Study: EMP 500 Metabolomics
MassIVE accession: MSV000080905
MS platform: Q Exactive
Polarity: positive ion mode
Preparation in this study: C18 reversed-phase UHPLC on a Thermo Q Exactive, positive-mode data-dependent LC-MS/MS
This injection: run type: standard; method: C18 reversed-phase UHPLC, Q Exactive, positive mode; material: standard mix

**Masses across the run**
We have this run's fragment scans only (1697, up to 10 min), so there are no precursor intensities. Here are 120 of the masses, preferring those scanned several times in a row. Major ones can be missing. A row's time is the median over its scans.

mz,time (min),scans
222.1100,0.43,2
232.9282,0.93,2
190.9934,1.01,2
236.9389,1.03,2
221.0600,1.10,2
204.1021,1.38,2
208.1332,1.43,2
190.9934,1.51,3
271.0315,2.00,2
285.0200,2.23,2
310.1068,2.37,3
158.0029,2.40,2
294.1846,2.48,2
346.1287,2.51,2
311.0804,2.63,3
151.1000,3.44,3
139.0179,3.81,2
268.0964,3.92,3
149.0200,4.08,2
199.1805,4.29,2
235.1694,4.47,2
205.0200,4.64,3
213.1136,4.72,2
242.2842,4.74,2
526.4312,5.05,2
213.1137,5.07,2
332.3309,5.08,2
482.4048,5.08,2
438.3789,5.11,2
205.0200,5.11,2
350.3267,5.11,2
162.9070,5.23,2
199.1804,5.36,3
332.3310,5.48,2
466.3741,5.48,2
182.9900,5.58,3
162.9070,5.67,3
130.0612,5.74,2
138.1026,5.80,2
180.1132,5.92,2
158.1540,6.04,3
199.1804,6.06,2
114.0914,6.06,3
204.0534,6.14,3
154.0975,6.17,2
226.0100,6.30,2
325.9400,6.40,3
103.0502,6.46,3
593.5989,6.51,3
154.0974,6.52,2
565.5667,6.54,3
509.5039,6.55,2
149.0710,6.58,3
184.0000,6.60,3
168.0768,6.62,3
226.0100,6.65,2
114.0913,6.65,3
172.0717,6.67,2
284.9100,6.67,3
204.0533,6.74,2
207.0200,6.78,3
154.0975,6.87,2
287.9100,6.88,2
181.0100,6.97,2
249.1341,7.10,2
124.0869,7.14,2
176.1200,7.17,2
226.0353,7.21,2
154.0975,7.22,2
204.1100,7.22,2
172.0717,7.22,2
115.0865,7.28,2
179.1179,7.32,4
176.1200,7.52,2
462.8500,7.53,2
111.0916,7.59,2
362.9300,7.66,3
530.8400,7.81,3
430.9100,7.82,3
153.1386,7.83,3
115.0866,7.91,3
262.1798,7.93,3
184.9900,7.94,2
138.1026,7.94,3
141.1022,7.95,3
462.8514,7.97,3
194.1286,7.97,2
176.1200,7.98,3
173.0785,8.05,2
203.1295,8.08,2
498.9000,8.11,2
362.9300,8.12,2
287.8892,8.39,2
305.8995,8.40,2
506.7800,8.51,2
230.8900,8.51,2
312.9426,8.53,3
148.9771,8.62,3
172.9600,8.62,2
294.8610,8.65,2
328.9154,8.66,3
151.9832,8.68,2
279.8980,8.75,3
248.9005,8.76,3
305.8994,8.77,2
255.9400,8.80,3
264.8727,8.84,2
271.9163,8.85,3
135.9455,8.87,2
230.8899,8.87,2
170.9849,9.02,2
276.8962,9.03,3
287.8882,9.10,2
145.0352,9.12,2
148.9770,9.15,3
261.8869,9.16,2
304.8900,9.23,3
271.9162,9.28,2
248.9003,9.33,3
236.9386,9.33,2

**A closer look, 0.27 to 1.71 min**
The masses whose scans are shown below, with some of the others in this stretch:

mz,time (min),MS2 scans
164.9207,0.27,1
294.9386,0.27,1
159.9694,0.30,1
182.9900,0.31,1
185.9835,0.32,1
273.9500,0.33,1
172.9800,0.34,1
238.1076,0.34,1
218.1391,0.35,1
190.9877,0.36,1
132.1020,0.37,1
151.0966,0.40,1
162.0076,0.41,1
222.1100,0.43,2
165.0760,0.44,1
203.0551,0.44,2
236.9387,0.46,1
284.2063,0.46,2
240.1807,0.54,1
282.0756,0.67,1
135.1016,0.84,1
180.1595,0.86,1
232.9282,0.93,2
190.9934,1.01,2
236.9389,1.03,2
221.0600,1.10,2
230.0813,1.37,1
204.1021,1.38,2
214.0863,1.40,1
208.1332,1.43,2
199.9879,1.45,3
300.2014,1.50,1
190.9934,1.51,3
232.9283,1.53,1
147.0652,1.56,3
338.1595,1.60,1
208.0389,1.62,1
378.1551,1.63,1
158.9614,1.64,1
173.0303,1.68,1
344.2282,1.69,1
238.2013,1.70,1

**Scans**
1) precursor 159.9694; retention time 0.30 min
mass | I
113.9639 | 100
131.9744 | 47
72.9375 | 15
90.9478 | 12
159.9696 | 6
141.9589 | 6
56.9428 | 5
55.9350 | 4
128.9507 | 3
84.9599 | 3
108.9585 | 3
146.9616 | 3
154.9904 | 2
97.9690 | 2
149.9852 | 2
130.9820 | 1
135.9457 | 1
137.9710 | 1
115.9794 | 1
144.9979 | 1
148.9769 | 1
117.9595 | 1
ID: Likely inorganic or metal-containing ion. Estimated probability 0.80.

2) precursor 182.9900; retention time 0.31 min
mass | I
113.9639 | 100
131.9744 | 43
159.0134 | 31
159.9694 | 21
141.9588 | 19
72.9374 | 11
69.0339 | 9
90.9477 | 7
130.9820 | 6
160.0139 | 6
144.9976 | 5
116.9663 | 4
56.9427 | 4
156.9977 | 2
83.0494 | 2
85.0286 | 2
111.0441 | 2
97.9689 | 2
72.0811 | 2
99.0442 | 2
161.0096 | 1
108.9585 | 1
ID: Likely inorganic or metal-containing ion. Estimated probability 0.80.

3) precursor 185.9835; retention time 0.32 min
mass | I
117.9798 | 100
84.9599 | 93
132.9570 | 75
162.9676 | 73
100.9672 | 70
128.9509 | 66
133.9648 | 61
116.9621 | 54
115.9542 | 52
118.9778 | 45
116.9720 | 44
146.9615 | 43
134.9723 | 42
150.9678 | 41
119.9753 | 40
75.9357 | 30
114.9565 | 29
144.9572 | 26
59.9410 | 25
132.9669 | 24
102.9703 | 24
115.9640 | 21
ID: Likely inorganic or metal-containing ion. Estimated probability 0.80.

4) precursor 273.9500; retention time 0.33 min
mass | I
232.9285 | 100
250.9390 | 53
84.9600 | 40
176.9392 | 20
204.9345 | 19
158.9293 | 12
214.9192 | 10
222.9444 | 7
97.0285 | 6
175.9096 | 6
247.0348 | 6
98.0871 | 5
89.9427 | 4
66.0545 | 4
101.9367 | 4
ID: Likely inorganic or metal-containing ion. Estimated probability 0.80.

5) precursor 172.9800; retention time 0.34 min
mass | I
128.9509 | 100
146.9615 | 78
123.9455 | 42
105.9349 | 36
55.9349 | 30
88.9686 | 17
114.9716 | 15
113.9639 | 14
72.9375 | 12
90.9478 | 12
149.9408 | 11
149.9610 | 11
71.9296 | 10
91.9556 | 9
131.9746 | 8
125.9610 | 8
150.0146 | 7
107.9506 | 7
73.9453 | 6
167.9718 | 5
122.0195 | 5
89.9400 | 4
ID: Likely inorganic or metal-containing ion. Estimated probability 0.80.

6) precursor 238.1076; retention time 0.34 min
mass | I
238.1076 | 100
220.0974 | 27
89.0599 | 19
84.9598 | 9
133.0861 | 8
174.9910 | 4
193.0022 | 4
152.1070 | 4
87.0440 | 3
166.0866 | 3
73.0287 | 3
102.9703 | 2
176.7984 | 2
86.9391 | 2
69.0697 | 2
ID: C12H16NO4+; most likely C12H15NO4 as [M+H]+. No structure assigned. Estimated probability 0.74.
Assigned peaks:
- 238.1076 precursor
- 220.0974 C12H14NO3+ loss of H2O
- 166.0866 C9H12NO2+ loss of C3H4O2
- 152.1070 C9H14NO+ loss of C3H2O3
- 133.0861 C6H13O3+
- 89.0599 C4H9O2+
- 87.0440 C4H7O2+
- 73.0287 C3H5O2+
- 69.0697 C5H9+

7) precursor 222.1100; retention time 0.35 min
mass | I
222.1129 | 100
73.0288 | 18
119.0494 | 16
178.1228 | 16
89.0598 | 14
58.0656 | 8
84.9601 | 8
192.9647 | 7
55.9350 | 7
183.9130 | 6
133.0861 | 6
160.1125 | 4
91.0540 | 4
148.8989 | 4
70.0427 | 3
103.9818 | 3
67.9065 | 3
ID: C12H16NO3+; most likely C12H15NO3 as [M+H]+. No structure assigned. Estimated probability 0.79.
Assigned peaks:
- 222.1129 precursor
- 178.1228 C11H16NO+ loss of CO2
- 160.1125 C11H14N+ loss of CH2O3
- 119.0494 C8H7O+
- 91.0540 C7H7+
- 73.0288 C3H5O2+
- 58.0656 C3H8N+

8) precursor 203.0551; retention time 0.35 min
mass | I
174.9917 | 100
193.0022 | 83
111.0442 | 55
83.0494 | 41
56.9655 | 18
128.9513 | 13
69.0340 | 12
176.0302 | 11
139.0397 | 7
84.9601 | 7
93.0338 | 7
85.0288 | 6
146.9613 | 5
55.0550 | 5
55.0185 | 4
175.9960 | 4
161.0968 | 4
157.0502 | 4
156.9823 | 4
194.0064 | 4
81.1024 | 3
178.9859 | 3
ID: Best ion formula, uncertain: C8H11O6+. Some main peaks are unassigned, so the spectrum may be mixed.

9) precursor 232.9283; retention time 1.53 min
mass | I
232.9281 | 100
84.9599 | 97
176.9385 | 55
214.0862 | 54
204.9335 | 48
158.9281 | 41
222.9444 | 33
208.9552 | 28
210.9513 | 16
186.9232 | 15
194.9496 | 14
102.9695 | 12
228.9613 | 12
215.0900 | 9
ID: Likely inorganic or metal-containing ion. Estimated probability 0.80.

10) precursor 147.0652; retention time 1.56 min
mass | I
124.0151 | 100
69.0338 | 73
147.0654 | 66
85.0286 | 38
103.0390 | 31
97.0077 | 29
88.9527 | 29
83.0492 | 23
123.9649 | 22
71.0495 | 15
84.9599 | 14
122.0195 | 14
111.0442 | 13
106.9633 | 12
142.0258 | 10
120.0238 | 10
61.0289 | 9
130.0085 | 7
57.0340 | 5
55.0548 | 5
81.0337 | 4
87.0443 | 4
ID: Composition C6H11O4+; not identified further.

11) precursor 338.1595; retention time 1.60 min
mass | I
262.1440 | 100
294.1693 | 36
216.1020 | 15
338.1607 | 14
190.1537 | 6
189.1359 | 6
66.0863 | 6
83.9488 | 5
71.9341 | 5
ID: Best ion formula, uncertain: C17H24NO6+. Estimated probability 0.77.
Assigned peaks:
- 338.1607 precursor
- 294.1693 C16H24NO4+ loss of CO2
- 262.1440 C15H20NO3+ loss of C2H4O3
- 216.1020 C13H14NO2+

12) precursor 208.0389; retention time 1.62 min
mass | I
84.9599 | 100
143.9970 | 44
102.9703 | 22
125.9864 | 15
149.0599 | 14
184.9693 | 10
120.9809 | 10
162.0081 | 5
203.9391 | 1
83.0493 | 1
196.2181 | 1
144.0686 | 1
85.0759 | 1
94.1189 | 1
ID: Probably not a sample metabolite as such: calcium adduct ion, CaC7H10N3O2+. Estimated probability 0.80.

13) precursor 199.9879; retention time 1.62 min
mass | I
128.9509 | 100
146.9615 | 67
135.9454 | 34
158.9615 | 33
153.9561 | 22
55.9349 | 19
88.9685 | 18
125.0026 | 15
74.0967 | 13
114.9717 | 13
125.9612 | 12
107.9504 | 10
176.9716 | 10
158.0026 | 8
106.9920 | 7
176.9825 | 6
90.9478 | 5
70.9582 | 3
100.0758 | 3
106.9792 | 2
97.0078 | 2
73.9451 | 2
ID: Likely inorganic or metal-containing ion. Estimated probability 0.80.

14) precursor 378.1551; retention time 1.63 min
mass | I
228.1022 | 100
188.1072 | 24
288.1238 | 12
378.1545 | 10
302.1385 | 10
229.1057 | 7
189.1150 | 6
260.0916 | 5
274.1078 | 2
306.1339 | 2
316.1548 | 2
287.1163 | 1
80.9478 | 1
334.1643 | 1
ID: Ranked ion formulas (unconfirmed): C19H24NO7+, score 0.85. Top candidate: [M+NH4]+ of C19H20O7. Assuming C19H24NO7+: peaks explained: 302.1385 C17H20NO4+, 288.1238 C16H18NO4+, 260.0916 C14H14NO4+, 228.1022 C14H14NO2+, 188.1072 C12H14NO+. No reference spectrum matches.

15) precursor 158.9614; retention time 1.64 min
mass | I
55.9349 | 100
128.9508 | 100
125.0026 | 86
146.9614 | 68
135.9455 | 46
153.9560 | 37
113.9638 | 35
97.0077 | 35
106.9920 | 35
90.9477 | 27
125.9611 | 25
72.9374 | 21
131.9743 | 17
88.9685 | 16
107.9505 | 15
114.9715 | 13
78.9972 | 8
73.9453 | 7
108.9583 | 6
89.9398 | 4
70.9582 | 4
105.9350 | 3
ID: Likely salt cluster ion. Estimated probability 0.80.

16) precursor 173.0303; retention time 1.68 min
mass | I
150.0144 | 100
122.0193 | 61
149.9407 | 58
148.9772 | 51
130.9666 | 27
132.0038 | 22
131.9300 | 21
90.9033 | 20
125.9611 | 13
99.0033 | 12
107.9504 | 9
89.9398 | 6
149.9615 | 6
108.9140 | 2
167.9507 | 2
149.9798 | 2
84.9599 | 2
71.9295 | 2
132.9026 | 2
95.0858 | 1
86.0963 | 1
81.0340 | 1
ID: Likely inorganic or metal-containing ion. Estimated probability 0.80.

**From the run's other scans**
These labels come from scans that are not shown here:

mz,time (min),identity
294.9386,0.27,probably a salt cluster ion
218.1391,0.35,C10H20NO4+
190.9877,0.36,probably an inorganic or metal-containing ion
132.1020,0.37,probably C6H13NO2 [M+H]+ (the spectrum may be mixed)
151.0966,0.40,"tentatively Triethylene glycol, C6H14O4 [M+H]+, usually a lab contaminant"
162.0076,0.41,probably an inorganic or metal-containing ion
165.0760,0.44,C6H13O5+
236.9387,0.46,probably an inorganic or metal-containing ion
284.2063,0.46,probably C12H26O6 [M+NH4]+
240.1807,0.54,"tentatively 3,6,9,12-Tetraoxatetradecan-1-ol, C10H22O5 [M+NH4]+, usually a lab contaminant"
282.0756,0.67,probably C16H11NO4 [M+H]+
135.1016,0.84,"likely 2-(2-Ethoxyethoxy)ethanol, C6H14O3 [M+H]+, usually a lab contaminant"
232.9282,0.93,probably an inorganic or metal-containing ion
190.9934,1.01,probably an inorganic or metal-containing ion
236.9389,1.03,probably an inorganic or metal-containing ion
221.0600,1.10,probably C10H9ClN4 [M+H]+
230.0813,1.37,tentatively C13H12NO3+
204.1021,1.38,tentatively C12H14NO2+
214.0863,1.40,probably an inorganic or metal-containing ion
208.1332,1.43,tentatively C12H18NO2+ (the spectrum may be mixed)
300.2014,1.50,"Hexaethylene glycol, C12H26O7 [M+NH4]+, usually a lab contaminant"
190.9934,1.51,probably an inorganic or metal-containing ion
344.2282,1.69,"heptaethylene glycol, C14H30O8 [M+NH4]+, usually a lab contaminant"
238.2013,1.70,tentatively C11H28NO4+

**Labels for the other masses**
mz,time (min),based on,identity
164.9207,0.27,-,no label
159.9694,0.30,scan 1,probably an inorganic or metal-containing ion
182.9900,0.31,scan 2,probably an inorganic or metal-containing ion
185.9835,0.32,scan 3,probably an inorganic or metal-containing ion
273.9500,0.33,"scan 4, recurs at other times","probably an inorganic or metal-containing ion (perhaps background, or a peak's tail)"
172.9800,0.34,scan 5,probably an inorganic or metal-containing ion
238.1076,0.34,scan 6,probably C12H15NO4 [M+H]+
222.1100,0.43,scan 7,probably C12H15NO3 [M+H]+
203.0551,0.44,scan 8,tentatively C8H11O6+ (the spectrum may be mixed)
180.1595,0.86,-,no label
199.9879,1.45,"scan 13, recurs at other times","probably an inorganic or metal-containing ion (perhaps background, or a peak's tail)"
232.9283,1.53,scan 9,probably an inorganic or metal-containing ion
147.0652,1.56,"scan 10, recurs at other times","probably C6H11O4+ (perhaps background, or a peak's tail)"
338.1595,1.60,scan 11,tentatively C17H24NO6+
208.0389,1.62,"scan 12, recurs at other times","probably a calcium adduct ion (perhaps background, or a peak's tail)"
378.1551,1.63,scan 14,no label
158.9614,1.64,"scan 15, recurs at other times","probably a salt cluster ion (perhaps background, or a peak's tail)"
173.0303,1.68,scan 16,probably an inorganic or metal-containing ion